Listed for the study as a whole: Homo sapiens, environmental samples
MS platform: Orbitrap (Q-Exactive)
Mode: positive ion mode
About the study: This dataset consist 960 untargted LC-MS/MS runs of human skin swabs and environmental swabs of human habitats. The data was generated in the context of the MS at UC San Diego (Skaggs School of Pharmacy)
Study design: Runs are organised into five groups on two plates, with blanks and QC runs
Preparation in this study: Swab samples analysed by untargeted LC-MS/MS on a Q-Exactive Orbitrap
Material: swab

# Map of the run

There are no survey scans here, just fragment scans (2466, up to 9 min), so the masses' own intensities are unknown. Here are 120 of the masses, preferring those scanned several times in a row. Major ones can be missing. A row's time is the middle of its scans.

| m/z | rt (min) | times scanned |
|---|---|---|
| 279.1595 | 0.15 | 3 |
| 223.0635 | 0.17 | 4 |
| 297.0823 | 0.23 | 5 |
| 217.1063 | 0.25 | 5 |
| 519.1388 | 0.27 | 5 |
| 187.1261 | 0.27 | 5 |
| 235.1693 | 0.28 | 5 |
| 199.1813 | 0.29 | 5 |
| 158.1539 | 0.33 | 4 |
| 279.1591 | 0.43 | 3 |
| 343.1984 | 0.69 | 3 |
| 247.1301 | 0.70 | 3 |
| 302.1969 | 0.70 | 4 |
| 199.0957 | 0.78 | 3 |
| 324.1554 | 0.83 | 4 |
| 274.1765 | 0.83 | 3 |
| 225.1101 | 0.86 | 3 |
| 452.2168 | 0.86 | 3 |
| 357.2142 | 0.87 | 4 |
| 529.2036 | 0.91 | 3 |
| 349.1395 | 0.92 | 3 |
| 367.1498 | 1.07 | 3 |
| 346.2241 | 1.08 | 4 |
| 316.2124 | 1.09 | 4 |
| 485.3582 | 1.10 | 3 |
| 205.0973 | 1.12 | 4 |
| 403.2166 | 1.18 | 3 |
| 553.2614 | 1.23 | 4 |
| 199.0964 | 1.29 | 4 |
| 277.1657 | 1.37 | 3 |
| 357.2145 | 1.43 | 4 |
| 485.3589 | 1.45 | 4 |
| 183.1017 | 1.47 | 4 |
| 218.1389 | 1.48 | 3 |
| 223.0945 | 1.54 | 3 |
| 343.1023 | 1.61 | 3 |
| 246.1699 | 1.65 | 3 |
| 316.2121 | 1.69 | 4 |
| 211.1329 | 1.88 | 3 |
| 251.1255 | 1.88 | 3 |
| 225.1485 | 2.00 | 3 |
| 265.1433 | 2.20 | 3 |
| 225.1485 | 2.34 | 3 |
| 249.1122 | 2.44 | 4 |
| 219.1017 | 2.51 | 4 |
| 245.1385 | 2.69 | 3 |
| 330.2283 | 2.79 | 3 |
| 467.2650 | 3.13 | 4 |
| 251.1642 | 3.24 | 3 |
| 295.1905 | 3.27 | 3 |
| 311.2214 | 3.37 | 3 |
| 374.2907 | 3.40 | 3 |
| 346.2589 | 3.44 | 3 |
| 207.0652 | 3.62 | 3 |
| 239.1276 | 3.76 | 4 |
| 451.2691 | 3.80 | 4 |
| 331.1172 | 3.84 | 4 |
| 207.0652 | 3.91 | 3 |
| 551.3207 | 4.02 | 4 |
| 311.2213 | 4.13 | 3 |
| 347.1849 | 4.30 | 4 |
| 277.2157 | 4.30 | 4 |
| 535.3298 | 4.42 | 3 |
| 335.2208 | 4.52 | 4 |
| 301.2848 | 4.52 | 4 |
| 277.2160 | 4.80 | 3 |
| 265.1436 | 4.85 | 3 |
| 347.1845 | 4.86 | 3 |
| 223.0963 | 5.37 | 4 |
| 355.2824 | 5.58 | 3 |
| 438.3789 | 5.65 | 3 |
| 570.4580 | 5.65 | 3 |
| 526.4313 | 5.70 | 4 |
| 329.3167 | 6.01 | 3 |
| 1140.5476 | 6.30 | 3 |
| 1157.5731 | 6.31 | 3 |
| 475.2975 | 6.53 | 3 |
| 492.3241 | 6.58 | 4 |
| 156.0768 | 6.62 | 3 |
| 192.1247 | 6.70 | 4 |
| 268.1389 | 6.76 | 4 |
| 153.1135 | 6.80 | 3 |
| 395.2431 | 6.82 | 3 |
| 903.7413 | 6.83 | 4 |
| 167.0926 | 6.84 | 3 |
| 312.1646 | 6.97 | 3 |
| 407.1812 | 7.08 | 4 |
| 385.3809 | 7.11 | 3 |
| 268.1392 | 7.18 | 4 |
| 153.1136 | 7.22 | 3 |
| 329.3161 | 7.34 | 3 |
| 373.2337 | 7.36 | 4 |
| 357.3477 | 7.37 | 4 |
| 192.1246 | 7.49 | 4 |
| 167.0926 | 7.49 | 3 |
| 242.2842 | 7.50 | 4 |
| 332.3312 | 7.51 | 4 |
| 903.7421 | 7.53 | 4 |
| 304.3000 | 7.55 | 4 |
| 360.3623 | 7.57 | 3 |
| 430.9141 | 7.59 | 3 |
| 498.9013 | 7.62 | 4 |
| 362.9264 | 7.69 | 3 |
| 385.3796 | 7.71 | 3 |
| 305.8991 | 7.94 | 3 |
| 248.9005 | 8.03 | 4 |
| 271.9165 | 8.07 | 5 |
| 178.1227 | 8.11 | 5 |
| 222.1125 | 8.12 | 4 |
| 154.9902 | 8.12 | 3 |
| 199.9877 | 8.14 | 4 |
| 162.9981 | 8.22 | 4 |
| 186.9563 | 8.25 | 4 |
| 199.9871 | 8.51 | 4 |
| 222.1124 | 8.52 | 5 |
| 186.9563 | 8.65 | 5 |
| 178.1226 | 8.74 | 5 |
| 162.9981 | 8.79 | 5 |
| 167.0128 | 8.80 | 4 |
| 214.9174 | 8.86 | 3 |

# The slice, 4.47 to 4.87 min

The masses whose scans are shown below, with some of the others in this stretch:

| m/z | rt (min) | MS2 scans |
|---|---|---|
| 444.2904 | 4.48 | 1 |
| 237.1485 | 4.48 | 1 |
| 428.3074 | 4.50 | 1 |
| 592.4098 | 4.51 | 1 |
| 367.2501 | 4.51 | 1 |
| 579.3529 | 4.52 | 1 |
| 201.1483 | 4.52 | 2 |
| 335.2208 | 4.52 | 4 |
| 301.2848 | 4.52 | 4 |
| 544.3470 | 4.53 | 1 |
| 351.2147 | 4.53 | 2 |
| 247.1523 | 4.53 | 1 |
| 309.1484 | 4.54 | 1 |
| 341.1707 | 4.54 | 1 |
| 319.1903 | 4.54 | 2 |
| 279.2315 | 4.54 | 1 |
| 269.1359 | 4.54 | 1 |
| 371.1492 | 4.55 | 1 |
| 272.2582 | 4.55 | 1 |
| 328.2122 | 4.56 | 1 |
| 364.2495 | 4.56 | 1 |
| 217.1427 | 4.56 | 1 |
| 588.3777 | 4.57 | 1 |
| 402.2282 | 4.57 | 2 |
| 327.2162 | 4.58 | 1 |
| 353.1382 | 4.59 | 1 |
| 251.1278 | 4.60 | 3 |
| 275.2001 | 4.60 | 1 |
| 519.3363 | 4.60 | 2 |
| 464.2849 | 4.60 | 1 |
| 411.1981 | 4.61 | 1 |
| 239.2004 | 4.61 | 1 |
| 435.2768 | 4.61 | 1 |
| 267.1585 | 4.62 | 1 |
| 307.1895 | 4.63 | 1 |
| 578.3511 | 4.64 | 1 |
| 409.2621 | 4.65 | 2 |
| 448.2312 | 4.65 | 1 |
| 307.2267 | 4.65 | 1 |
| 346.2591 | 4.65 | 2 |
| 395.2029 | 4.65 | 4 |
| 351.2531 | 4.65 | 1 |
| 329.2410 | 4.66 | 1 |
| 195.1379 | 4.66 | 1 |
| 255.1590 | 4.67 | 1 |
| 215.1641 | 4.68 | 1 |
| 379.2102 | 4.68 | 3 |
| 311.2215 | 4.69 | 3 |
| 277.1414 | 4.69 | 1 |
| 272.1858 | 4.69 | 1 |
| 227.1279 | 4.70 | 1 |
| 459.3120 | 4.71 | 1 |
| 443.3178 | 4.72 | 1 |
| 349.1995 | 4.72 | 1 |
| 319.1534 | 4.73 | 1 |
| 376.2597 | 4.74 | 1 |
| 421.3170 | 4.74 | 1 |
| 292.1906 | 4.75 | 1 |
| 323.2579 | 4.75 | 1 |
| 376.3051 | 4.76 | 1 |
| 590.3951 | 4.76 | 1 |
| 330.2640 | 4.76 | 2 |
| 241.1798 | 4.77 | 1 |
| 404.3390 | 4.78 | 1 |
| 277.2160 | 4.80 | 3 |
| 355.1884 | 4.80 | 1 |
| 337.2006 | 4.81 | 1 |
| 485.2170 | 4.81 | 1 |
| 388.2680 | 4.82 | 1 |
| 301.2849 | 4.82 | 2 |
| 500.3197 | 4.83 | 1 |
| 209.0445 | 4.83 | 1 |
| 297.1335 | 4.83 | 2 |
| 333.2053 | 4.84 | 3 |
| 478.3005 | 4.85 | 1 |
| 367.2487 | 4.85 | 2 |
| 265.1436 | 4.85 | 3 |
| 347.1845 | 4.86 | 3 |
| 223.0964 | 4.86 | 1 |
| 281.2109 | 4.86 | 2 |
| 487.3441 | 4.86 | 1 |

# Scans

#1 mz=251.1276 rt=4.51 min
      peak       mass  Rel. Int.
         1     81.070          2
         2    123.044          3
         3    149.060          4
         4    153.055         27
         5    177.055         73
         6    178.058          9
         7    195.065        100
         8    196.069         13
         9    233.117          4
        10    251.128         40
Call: Composition C14H19O4+; not identified further.
Assigned peaks:
  251.128: precursor
  233.117: C14H17O3+ (H2O lost)
  195.065: C10H11O4+ (C4H8 lost)
  177.055: C10H9O3+ (C4H10O lost)
  153.055: C8H9O3+ (C6H10O lost)
  149.060: C9H9O2+ (C5H10O2 lost)

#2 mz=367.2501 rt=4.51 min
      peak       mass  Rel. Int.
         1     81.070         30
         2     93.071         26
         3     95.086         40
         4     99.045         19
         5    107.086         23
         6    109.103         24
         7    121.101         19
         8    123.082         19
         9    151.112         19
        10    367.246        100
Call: Composition C21H35O5+; not identified further.
Assigned peaks:
  367.246: precursor
  151.112: C10H15O+
  107.086: C8H11+
  99.045: C5H7O2+
  95.086: C7H11+
  81.070: C6H9+

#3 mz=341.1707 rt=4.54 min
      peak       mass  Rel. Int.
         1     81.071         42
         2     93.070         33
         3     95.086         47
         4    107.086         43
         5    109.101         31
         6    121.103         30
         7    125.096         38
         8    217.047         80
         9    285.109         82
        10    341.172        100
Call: Best ion formula, uncertain: C19H26NaO4+. Another ion of the same compound would help confirm this.
Assigned peaks:
  341.172: precursor
  285.109: C15H18NaO4+ (C4H8 lost)
  217.047: C10H10NaO4+ (C9H16 lost)
  109.101: C8H13+
  107.086: C8H11+
  95.086: C7H11+
  93.070: C7H9+

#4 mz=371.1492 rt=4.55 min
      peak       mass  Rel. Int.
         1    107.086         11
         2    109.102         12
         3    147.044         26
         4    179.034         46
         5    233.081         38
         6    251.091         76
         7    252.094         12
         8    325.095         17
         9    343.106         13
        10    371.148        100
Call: Best ion formula, uncertain: C21H23O6+.
Assigned peaks:
  371.148: precursor
  251.091: C13H15O5+ (C8H8O lost)
  233.081: C13H13O4+ (C8H10O2 lost)
  179.034: C9H7O4+ (C12H16O2 lost)
  147.044: C9H7O2+
  109.102: C8H13+
  107.086: C8H11+

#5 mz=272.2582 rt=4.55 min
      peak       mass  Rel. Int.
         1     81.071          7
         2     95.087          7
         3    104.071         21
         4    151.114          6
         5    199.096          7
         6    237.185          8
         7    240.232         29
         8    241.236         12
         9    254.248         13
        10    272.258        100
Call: Best ion formula, uncertain: C16H34NO2+.
Assigned peaks:
  272.258: precursor
  254.248: C16H32NO+ (H2O lost)
  240.232: C15H30NO+ (CH4O lost)
  104.071: C4H10NO2+ (C12H24 lost)
  81.071: C6H9+

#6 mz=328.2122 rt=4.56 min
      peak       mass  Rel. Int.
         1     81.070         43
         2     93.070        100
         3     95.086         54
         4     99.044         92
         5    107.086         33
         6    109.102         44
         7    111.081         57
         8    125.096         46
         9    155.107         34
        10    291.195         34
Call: Ion C17H30NO5+, likely [M+NH4]+ of C17H26O5; structure open.
Assigned peaks:
  155.107: C9H15O2+ (C8H15NO3 lost)
  111.081: C7H11O+
  109.102: C8H13+
  107.086: C8H11+
  99.044: C5H7O2+
  95.086: C7H11+
  93.070: C7H9+
  81.070: C6H9+

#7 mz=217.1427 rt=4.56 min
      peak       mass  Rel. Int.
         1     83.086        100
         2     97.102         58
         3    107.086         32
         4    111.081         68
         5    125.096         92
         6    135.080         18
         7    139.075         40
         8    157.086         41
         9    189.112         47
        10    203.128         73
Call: Tentatively 10-Methoxy-10-oxodecanoic acid, COC(=O)CCCCCCCCC(=O)O or a related isomer (C11H20O4, [M+H]+).
Assigned peaks:
  203.128: C10H19O4+ (CH2 lost)
  189.112: C9H17O4+ (C2H4 lost)
  157.086: C8H13O3+ (C3H8O lost)
  139.075: C8H11O2+
  111.081: C7H11O+ (C4H10O3 lost)
  107.086: C8H11+
  97.102: C7H13+ (C4H8O4 lost)
  83.086: C6H11+ (C5H10O4 lost)

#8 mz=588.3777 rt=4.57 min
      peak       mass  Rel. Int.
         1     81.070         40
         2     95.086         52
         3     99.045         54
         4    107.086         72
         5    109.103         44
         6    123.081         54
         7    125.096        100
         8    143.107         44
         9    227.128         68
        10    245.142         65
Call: Best ion formula, uncertain: C30H54NO10+.
Assigned peaks:
  245.142: C15H19NO2+•
  227.128: C12H19O4+
  143.107: C8H15O2+
  107.086: C8H11+
  99.045: C5H7O2+
  95.086: C7H11+
  81.070: C6H9+

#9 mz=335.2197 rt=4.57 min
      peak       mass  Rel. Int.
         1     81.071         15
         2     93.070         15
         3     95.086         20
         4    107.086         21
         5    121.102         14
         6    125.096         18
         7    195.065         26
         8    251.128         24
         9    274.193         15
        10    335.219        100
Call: Ion C18H32NaO4+, likely [M+Na]+ of C18H32O4; structure open. A better scan would help confirm this.
Assigned peaks:
  335.219: precursor
  107.086: C8H11+
  95.086: C7H11+
  93.070: C7H9+
  81.071: C6H9+

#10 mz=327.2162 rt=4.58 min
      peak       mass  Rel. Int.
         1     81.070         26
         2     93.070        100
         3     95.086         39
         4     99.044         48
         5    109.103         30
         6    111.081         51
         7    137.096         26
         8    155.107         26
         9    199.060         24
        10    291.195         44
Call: Composition C18H31O5+; not identified further.
Assigned peaks:
  291.195: C18H27O3+ (2 H2O lost)
  199.060: C9H11O5+ (C9H20 lost)
  155.107: C9H15O2+ (C9H16O3 lost)
  137.096: C9H13O+ (C9H18O4 lost)
  111.081: C7H11O+
  99.044: C5H7O2+
  95.086: C7H11+
  93.070: C7H9+
  81.070: C6H9+

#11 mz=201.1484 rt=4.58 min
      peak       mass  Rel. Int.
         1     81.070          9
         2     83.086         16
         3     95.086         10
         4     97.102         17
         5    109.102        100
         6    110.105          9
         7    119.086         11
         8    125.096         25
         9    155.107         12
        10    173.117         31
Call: Ion C11H21O3+, likely [M+H]+ of C11H20O3; structure open. Class: Fatty Acyls.
Possible structures for C11H20O3 [M+H]+ (probability):
  Ethyl 9-oxononanoate, CCOC(=O)CCCCCCCC=O (27%)
  not listed (73%)
Assigned peaks:
  173.117: C9H17O3+ (C2H4 lost)
  155.107: C9H15O2+ (C2H6O lost)
  119.086: C9H11+
  109.102: C8H13+ (C3H8O3 lost)
  97.102: C7H13+ (C4H8O3 lost)
  95.086: C7H11+ (C4H10O3 lost)
  83.086: C6H11+ (C5H10O3 lost)
  81.070: C6H9+ (C5H12O3 lost)

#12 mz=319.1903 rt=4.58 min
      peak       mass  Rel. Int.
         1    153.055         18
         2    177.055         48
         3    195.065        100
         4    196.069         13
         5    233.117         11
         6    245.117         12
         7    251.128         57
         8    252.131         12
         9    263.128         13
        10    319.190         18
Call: Composition C19H27O4+; not identified further.
Assigned peaks:
  319.190: precursor
  263.128: C15H19O4+ (C4H8 lost)
  251.128: C14H19O4+ (C5H8 lost)
  245.117: C15H17O3+ (C4H10O lost)
  233.117: C14H17O3+ (C5H10O lost)
  195.065: C10H11O4+ (C9H16 lost)
  177.055: C10H9O3+ (C9H18O lost)
  153.055: C8H9O3+ (C11H18O lost)

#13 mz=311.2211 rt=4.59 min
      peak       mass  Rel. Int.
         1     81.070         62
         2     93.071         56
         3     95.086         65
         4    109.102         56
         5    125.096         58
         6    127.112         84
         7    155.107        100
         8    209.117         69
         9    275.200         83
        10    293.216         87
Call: Composition C18H31O4+; not identified further.
Assigned peaks:
  275.200: C18H27O2+ (2 H2O lost)
  209.117: C12H17O3+ (C6H14O lost)
  155.107: C9H15O2+ (C9H16O2 lost)
  127.112: C8H15O+ (C10H16O3 lost)
  109.102: C8H13+
  95.086: C7H11+
  81.070: C6H9+

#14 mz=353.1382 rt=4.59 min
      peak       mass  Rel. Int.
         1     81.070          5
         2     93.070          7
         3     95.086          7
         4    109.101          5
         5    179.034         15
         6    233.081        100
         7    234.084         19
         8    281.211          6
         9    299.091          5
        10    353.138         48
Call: Ion C21H21O5+, likely [M+H]+ of C21H20O5; structure open.
Possible structures for C21H20O5 [M+H]+ (probability):
  Cc1c(O)c2c(c(C(=O)C=Cc3ccc(O)cc3)c1O)OC(C)(C)C=C2 (5%)
  C=C(C)C=Cc1c(O)cc(OC)c2c1OC(c1ccc(O)cc1)CC2=O (4%)
  C=C(C)C1Cc2c(cc(OC)c3c2OC(c2ccc(O)cc2)CC3=O)O1 (in silico) (4%)
  not listed (87%)
Assigned peaks:
  353.138: precursor
  299.091: C17H15O5+ (C4H6 lost)
  233.081: C13H13O4+ (C8H8O lost)
  179.034: C9H7O4+ (C12H14O lost)
  109.101: C8H13+
  95.086: C7H11+
  93.070: C7H9+
  81.070: C6H9+

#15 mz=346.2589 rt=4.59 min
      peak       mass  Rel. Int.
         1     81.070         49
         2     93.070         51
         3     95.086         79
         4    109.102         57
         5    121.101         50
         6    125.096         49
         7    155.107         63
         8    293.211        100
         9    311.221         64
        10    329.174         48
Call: Best ion formula, uncertain: C18H36NO5+.
Assigned peaks:
  311.221: C18H31O4+ (H2O + NH3 lost)
  293.211: C18H29O3+ (2 H2O + NH3 lost)
  155.107: C9H15O2+ (C9H21NO3 lost)
  109.102: C8H13+
  95.086: C7H11+
  93.070: C7H9+
  81.070: C6H9+

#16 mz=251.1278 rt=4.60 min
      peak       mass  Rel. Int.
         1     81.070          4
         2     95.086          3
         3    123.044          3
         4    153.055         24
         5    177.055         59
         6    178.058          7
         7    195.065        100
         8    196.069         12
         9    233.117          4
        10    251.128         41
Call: Ion C14H19O4+, likely [M+H]+ of C14H18O4; structure open.
Assigned peaks:
  251.128: precursor
  195.065: C10H11O4+ (C4H8 lost)
  177.055: C10H9O3+ (C4H10O lost)
  153.055: C8H9O3+ (C6H10O lost)

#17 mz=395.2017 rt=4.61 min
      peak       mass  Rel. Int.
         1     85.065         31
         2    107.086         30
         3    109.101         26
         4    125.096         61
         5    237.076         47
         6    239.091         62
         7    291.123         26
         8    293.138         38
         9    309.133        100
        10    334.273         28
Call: Small ions: 109.101 C8H13+, 107.086 C8H11+, 85.065 C5H9O+.

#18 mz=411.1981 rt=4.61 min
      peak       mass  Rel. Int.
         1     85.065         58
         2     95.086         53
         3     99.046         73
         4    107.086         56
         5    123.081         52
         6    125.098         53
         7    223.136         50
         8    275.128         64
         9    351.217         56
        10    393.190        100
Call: Small ions: 107.086 C8H11+, 95.086 C7H11+, 85.065 C5H9O+.

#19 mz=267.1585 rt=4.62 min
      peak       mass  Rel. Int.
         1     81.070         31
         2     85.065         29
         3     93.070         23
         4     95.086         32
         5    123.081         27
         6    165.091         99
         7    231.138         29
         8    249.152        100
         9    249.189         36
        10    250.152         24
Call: Mass differences fit 2 H2O to 231.138. Small ions: 95.086 C7H11+, 93.070 C7H9+, 85.065 C5H9O+, 81.070 C6H9+.

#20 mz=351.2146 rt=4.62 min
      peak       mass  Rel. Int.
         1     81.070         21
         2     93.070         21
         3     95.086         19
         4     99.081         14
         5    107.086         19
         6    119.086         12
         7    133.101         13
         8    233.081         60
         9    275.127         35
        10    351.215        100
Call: Best ion formula, uncertain: C18H32NaO5+. Another ion of the same compound would help confirm this.
Assigned peaks:
  351.215: precursor
  119.086: C9H11+
  107.086: C8H11+
  99.081: C6H11O+
  95.086: C7H11+
  93.070: C7H9+
  81.070: C6H9+

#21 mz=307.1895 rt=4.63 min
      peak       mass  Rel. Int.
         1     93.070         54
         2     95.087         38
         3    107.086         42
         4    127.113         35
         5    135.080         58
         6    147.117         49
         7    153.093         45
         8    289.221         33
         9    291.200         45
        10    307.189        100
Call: Best ion formula, uncertain: C18H27O4+. A better scan would help confirm this.
Assigned peaks:
  307.189: precursor
  147.117: C11H15+ (C7H12O4 lost)
  107.086: C8H11+
  93.070: C7H9+

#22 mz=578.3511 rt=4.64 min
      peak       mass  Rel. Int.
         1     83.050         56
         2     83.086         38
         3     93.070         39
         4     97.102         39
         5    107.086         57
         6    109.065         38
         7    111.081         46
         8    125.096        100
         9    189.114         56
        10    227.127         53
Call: Best ion formula, uncertain: C28H52NO11+. A better scan would help confirm this.
Assigned peaks:
  227.127: C12H19O4+
  111.081: C7H11O+
  109.065: C7H9O+
  107.086: C8H11+
  97.102: C7H13+
  93.070: C7H9+
  83.086: C6H11+
  83.050: C5H7O+

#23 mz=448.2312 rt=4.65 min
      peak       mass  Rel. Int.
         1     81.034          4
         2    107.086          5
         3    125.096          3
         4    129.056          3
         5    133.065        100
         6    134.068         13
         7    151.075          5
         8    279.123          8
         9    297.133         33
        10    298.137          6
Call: Best ion formula, uncertain: C24H34NO7+. A better scan would help confirm this.
Assigned peaks:
  297.133: C15H21O6+ (C9H13NO lost)
  279.123: C15H19O5+ (C9H15NO2 lost)
  151.075: C9H11O2+
  133.065: C9H9O+
  107.086: C8H11+
  81.034: C5H5O+

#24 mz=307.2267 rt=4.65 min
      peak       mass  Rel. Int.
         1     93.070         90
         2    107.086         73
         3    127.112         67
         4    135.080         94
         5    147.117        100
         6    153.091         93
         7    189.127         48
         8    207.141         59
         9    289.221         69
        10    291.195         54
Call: Ion C19H31O3+, likely [M+H]+ of C19H30O3; structure open.
Assigned peaks:
  291.195: C18H27O3+ (CH4 lost)
  189.127: C13H17O+ (C6H14O2 lost)
  153.091: C9H13O2+ (C10H18O lost)
  147.117: C11H15+ (C8H16O3 lost)
  127.112: C8H15O+ (C11H16O2 lost)
  107.086: C8H11+
  93.070: C7H9+

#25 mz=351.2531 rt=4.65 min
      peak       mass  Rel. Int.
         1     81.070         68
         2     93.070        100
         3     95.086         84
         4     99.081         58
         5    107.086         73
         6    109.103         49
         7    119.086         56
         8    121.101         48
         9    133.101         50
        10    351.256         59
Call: Ion C21H35O4+, likely [M+H]+ of C21H34O4; structure open.
Assigned peaks:
  351.256: precursor
  119.086: C9H11+
  107.086: C8H11+
  99.081: C6H11O+
  95.086: C7H11+
  93.070: C7H9+
  81.070: C6H9+

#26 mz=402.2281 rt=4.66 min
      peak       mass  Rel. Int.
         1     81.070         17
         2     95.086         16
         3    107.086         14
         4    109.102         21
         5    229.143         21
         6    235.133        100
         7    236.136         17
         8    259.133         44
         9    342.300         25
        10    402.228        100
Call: Best ion formula, uncertain: C23H32NO5+.
Assigned peaks:
  402.228: precursor
  259.133: C16H19O3+ (C7H13NO2 lost)
  235.133: C14H19O3+ (C9H13NO2 lost)
  229.143: C12H21O4+ (C11H11NO lost)
  109.102: C8H13+
  107.086: C8H11+
  95.086: C7H11+
  81.070: C6H9+

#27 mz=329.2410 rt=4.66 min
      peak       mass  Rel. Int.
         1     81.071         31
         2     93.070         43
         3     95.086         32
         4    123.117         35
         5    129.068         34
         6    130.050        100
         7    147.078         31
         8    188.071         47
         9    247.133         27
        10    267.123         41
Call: Small ions: 123.117 C9H15+, 95.086 C7H11+, 93.070 C7H9+, 81.071 C6H9+.

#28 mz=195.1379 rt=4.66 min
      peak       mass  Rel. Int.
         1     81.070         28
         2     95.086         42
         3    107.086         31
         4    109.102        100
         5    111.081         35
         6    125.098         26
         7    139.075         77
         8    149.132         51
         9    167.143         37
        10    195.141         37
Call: Ion C12H19O2+, likely [M+H]+ of C12H18O2; structure open.
Assigned peaks:
  167.143: C11H19O+ (CO lost)
  149.132: C11H17+ (CH2O2 lost)
  139.075: C8H11O2+ (C4H8 lost)
  111.081: C7H11O+ (C5H8O lost)
  109.102: C8H13+ (C4H6O2 lost)
  107.086: C8H11+ (C4H8O2 lost)
  95.086: C7H11+ (C5H8O2 lost)
  81.070: C6H9+ (C6H10O2 lost)

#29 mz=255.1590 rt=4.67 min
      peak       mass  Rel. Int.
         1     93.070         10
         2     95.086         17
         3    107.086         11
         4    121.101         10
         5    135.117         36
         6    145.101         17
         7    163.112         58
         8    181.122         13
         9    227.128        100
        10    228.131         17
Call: Ion C14H23O4+, likely [M+H]+ of C14H22O4; structure open.
Assigned peaks:
  227.128: C12H19O4+ (C2H4 lost)
  181.122: C11H17O2+ (C3H6O2 lost)
  163.112: C11H15O+ (C3H8O3 lost)
  145.101: C11H13+
  135.117: C10H15+ (C4H8O4 lost)
  107.086: C8H11+ (C6H12O4 lost)
  95.086: C7H11+ (C7H12O4 lost)
  93.070: C7H9+ (C7H14O4 lost)

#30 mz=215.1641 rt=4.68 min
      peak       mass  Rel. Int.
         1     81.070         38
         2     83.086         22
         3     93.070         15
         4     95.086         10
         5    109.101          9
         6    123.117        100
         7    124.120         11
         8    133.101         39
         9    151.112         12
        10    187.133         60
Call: Tentatively ethyl 9-oxodecanoate, CCOC(=O)CCCCCCCC(C)=O or a related isomer (C12H22O3, [M+H]+). Class: Fatty Acyls.
Possible structures for C12H22O3 [M+H]+ (probability):
  ethyl 9-oxodecanoate, CCOC(=O)CCCCCCCC(C)=O (43%)
  not listed (57%)
Assigned peaks:
  187.133: C10H19O3+ (C2H4 lost)
  151.112: C10H15O+
  123.117: C9H15+ (C3H8O3 lost)
  109.101: C8H13+ (C4H10O3 lost)
  95.086: C7H11+ (C5H12O3 lost)
  93.070: C7H9+
  83.086: C6H11+ (C6H12O3 lost)
  81.070: C6H9+ (C6H14O3 lost)

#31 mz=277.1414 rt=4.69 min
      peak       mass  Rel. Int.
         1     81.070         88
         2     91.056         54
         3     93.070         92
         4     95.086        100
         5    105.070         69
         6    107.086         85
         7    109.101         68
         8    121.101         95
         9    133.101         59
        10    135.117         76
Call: Appears at about the same time as scan 29, and the two masses fit one molecule, C14H22O4, as [M+H]+ there and [M+Na]+ here. Without that clue: Small ions: 135.117 C10H15+, 109.101 C8H13+, 107.086 C8H11+, 105.070 C8H9+, 95.086 C7H11+, 93.070 C7H9+, 81.070 C6H9+.

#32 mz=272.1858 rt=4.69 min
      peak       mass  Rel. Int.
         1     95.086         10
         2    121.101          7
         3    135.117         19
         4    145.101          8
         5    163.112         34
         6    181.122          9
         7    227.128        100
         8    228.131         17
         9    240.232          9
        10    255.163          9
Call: Comes out with scan 29, and the two masses fit one molecule, C14H22O4, as [M+H]+ there and [M+NH4]+ here. That would make the ion C14H26NO4+.
Assigned peaks:
  227.128: C12H19O4+ (C2H7N lost)
  181.122: C11H17O2+ (C3H9NO2 lost)
  163.112: C11H15O+
  145.101: C11H13+
  135.117: C10H15+ (C4H11NO4 lost)
  95.086: C7H11+ (C7H15NO4 lost)

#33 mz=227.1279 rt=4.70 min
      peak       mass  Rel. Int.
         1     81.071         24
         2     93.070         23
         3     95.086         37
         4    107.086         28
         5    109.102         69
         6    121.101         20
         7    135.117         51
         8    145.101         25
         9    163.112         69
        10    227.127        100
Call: Composition C12H19O4+; not identified further.
Assigned peaks:
  227.127: precursor
  163.112: C11H15O+ (CH2O2 + H2O lost)
  145.101: C11H13+
  135.117: C10H15+ (C2H4O4 lost)
  109.102: C8H13+ (C4H6O4 lost)
  107.086: C8H11+ (C4H8O4 lost)
  95.086: C7H11+ (C5H8O4 lost)
  93.070: C7H9+ (C5H10O4 lost)
  81.071: C6H9+ (C6H10O4 lost)

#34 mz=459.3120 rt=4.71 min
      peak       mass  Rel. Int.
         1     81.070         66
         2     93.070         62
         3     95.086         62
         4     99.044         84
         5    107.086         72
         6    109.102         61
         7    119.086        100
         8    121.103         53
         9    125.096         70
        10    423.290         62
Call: Best ion formula, uncertain: C28H43O5+.
Assigned peaks:
  423.290: C28H39O3+ (2 H2O lost)
  119.086: C9H11+
  109.102: C8H13+
  107.086: C8H11+
  99.044: C5H7O2+
  95.086: C7H11+
  93.070: C7H9+
  81.070: C6H9+

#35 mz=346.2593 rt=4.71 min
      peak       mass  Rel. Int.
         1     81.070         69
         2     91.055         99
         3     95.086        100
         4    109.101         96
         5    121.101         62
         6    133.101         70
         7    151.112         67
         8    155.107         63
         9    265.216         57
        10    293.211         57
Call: Composition C18H36NO5+; not identified further.
Assigned peaks:
  293.211: C18H29O3+ (2 H2O + NH3 lost)
  265.216: C17H29O2+
  155.107: C9H15O2+ (C9H21NO3 lost)
  151.112: C10H15O+
  109.101: C8H13+
  95.086: C7H11+
  91.055: C7H7+
  81.070: C6H9+

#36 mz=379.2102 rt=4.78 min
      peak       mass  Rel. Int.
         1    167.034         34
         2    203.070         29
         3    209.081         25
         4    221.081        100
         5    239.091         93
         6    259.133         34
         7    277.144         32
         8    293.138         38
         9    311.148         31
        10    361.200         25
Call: Ion C21H31O6+, likely [M+H]+ of C21H30O6; structure open.
Possible structures for C21H30O6 [M+H]+ (probability):
  CCC(C)C(=O)C1=C(O)C(O)(CC=C(C)C)C(O)(C(=O)CC=C(C)C)C1=O (20%)
  CC(C)=CCC1(O)C(=O)C(C(=O)CC(C)C)=C(O)C2=C1OC(C(C)(C)O)C2 (5%)
  CC(C)=CCC1(O)C(=O)C(C(=O)CC(C)C)=C(O)C2=C1OC(C)(C)C(O)C2 (5%)
  CC(C)=CCC1=C2OC(C(C)(C)O)CC2(O)C(=O)C(C(=O)CC(C)C)=C1O (5%)
  not listed (65%)
Assigned peaks:
  361.200: C21H29O5+ (H2O lost)
  311.148: C16H23O6+ (C5H8 lost)
  293.138: C16H21O5+ (C5H10O lost)
  277.144: C16H21O4+ (C5H10O2 lost)
  259.133: C16H19O3+ (C5H12O3 lost)
  239.091: C12H15O5+ (C9H16O lost)
  221.081: C12H13O4+ (C9H18O2 lost)
  209.081: C11H13O4+ (C10H18O2 lost)
  203.070: C12H11O3+ (C9H20O3 lost)
  167.034: C8H7O4+

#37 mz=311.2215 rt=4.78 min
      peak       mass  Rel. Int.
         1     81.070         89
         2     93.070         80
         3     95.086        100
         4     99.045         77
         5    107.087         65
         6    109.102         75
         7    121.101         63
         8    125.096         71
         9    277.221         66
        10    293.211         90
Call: Composition C18H31O4+; not identified further. Class: Fatty Acyls.
Assigned peaks:
  293.211: C18H29O3+ (H2O lost)
  109.102: C8H13+
  99.045: C5H7O2+
  95.086: C7H11+
  93.070: C7H9+
  81.070: C6H9+

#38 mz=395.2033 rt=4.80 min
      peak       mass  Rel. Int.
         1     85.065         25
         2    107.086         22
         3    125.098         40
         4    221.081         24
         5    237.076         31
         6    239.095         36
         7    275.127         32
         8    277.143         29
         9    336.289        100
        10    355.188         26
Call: Best ion formula, uncertain: C19H32NaO7+. This spectrum alone may not be enough to confirm it.

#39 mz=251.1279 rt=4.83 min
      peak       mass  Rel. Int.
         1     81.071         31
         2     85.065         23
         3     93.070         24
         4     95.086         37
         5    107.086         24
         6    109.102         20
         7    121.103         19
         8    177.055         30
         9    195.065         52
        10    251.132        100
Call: Tentative formulas, best first: C14H19O4+, score 0.87. Top candidate: [M+H]+ of C14H18O4. Assuming C14H19O4+: peaks explained: 195.065 C10H11O4+, 177.055 C10H9O3+, 109.102 C8H13+, 107.086 C8H11+, 95.086 C7H11+, 93.070 C7H9+, 85.065 C5H9O+, 81.071 C6H9+. Mass differences fit C4H8 to 195.065.

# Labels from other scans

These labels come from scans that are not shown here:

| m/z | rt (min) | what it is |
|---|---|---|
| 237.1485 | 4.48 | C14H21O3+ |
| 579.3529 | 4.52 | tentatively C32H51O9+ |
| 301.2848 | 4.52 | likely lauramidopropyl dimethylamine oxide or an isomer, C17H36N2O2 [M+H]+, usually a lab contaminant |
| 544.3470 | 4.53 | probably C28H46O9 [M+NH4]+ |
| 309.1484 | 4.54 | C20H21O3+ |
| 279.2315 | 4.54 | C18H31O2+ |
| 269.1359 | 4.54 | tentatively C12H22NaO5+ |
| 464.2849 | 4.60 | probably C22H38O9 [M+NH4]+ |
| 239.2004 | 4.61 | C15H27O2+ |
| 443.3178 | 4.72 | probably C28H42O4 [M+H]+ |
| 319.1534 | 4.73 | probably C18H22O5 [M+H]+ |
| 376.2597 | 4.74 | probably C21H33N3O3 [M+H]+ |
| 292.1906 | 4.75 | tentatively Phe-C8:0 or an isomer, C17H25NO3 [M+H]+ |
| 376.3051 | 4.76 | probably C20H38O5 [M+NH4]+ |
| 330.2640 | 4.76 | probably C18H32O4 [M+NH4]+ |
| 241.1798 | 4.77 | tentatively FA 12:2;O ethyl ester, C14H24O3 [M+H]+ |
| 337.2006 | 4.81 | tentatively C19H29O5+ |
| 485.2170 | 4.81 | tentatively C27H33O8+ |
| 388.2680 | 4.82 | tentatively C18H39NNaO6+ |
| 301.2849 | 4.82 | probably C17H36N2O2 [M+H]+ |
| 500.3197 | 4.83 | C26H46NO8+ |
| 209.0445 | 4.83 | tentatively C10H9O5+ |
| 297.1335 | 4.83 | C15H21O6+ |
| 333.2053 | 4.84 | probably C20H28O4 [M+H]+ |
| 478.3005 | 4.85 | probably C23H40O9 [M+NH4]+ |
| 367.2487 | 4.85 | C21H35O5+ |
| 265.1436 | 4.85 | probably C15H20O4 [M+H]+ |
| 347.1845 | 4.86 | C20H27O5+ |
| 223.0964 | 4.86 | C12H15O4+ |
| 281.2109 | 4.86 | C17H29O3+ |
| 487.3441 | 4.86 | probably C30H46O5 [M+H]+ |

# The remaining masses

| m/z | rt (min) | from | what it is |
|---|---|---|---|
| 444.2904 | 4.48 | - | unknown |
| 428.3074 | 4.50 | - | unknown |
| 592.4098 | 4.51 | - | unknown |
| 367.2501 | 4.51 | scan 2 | C21H35O5+ |
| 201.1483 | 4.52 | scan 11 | probably C11H20O3 [M+H]+ |
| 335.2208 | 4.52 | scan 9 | probably C18H32O4 [M+Na]+ |
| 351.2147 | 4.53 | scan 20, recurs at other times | tentatively C18H32NaO5+ (perhaps background, or a peak's tail) |
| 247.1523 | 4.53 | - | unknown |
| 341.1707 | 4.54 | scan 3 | tentatively C19H26NaO4+ |
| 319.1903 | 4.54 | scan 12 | C19H27O4+ |
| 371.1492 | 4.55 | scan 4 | tentatively C21H23O6+ |
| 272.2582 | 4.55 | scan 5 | tentatively C16H34NO2+ |
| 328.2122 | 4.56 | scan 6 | probably C17H26O5 [M+NH4]+ |
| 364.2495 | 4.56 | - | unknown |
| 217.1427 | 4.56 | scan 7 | tentatively 10-Methoxy-10-oxodecanoic acid or an isomer, C11H20O4 [M+H]+, usually a lab contaminant |
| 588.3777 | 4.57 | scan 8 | tentatively C30H54NO10+ |
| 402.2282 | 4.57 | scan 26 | tentatively C23H32NO5+ |
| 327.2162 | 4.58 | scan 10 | C18H31O5+ |
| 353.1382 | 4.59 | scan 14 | probably C21H20O5 [M+H]+ |
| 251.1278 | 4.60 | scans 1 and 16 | probably C14H18O4 [M+H]+ |
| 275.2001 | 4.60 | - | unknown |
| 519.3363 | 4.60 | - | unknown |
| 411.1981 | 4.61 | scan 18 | unknown |
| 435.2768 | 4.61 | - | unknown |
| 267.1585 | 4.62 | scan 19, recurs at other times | unknown (perhaps background, or a peak's tail) |
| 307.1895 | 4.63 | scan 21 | tentatively C18H27O4+ |
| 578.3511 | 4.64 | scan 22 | tentatively C28H52NO11+ |
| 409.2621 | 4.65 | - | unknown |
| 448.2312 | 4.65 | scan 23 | tentatively C24H34NO7+ |
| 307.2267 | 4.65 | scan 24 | probably C19H30O3 [M+H]+ |
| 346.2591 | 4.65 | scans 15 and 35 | tentatively C18H36NO5+ |
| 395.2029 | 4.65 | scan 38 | tentatively C19H32NaO7+ |
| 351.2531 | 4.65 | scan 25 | probably C21H34O4 [M+H]+ |
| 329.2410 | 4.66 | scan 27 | unknown |
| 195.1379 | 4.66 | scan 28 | probably C12H18O2 [M+H]+ |
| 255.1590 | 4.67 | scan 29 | probably C14H22O4 [M+H]+ |
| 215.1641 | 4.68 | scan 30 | tentatively ethyl 9-oxodecanoate or an isomer, C12H22O3 [M+H]+ |
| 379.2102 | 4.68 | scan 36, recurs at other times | probably C21H30O6 [M+H]+ (perhaps background, or a peak's tail) |
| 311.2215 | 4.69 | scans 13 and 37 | C18H31O4+ |
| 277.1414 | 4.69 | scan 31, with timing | probably [M+Na]+ of the molecule that gives 255.1590 (C14H22O4) |
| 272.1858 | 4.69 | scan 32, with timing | probably [M+NH4]+ of the molecule that gives 255.1590 (C14H22O4) |
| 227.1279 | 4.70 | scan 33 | C12H19O4+ |
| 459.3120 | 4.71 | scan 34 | tentatively C28H43O5+ |
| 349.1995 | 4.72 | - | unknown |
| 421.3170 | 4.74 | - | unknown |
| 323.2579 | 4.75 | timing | probably [M+H-2H2O]+ of the molecule that gives 376.3051 (C20H38O5) |
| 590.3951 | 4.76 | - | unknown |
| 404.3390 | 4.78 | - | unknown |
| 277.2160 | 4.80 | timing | probably [M+H-2H2O]+ of the molecule that gives 330.2640 (C18H32O4) |
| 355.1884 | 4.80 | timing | probably [M+Na]+ of the molecule that gives 333.2053 (C20H28O4) |

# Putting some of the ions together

- At 4.67 min, 3 masses probably come from one molecule, C14H22O4: 255.1590 [M+H]+, 277.1414 [M+Na]+ and 272.1858 [M+NH4]+.
- At 4.76 min, 2 masses probably come from one molecule, C20H38O5: 376.3051 [M+NH4]+ and 323.2579 [M+H-2H2O]+.
- At 4.76 min, 2 masses probably come from one molecule, C18H32O4: 330.2640 [M+NH4]+ and 277.2160 [M+H-2H2O]+.
- At 4.84 min, 2 masses probably come from one molecule, C20H28O4: 333.2053 [M+H]+ and 355.1884 [M+Na]+.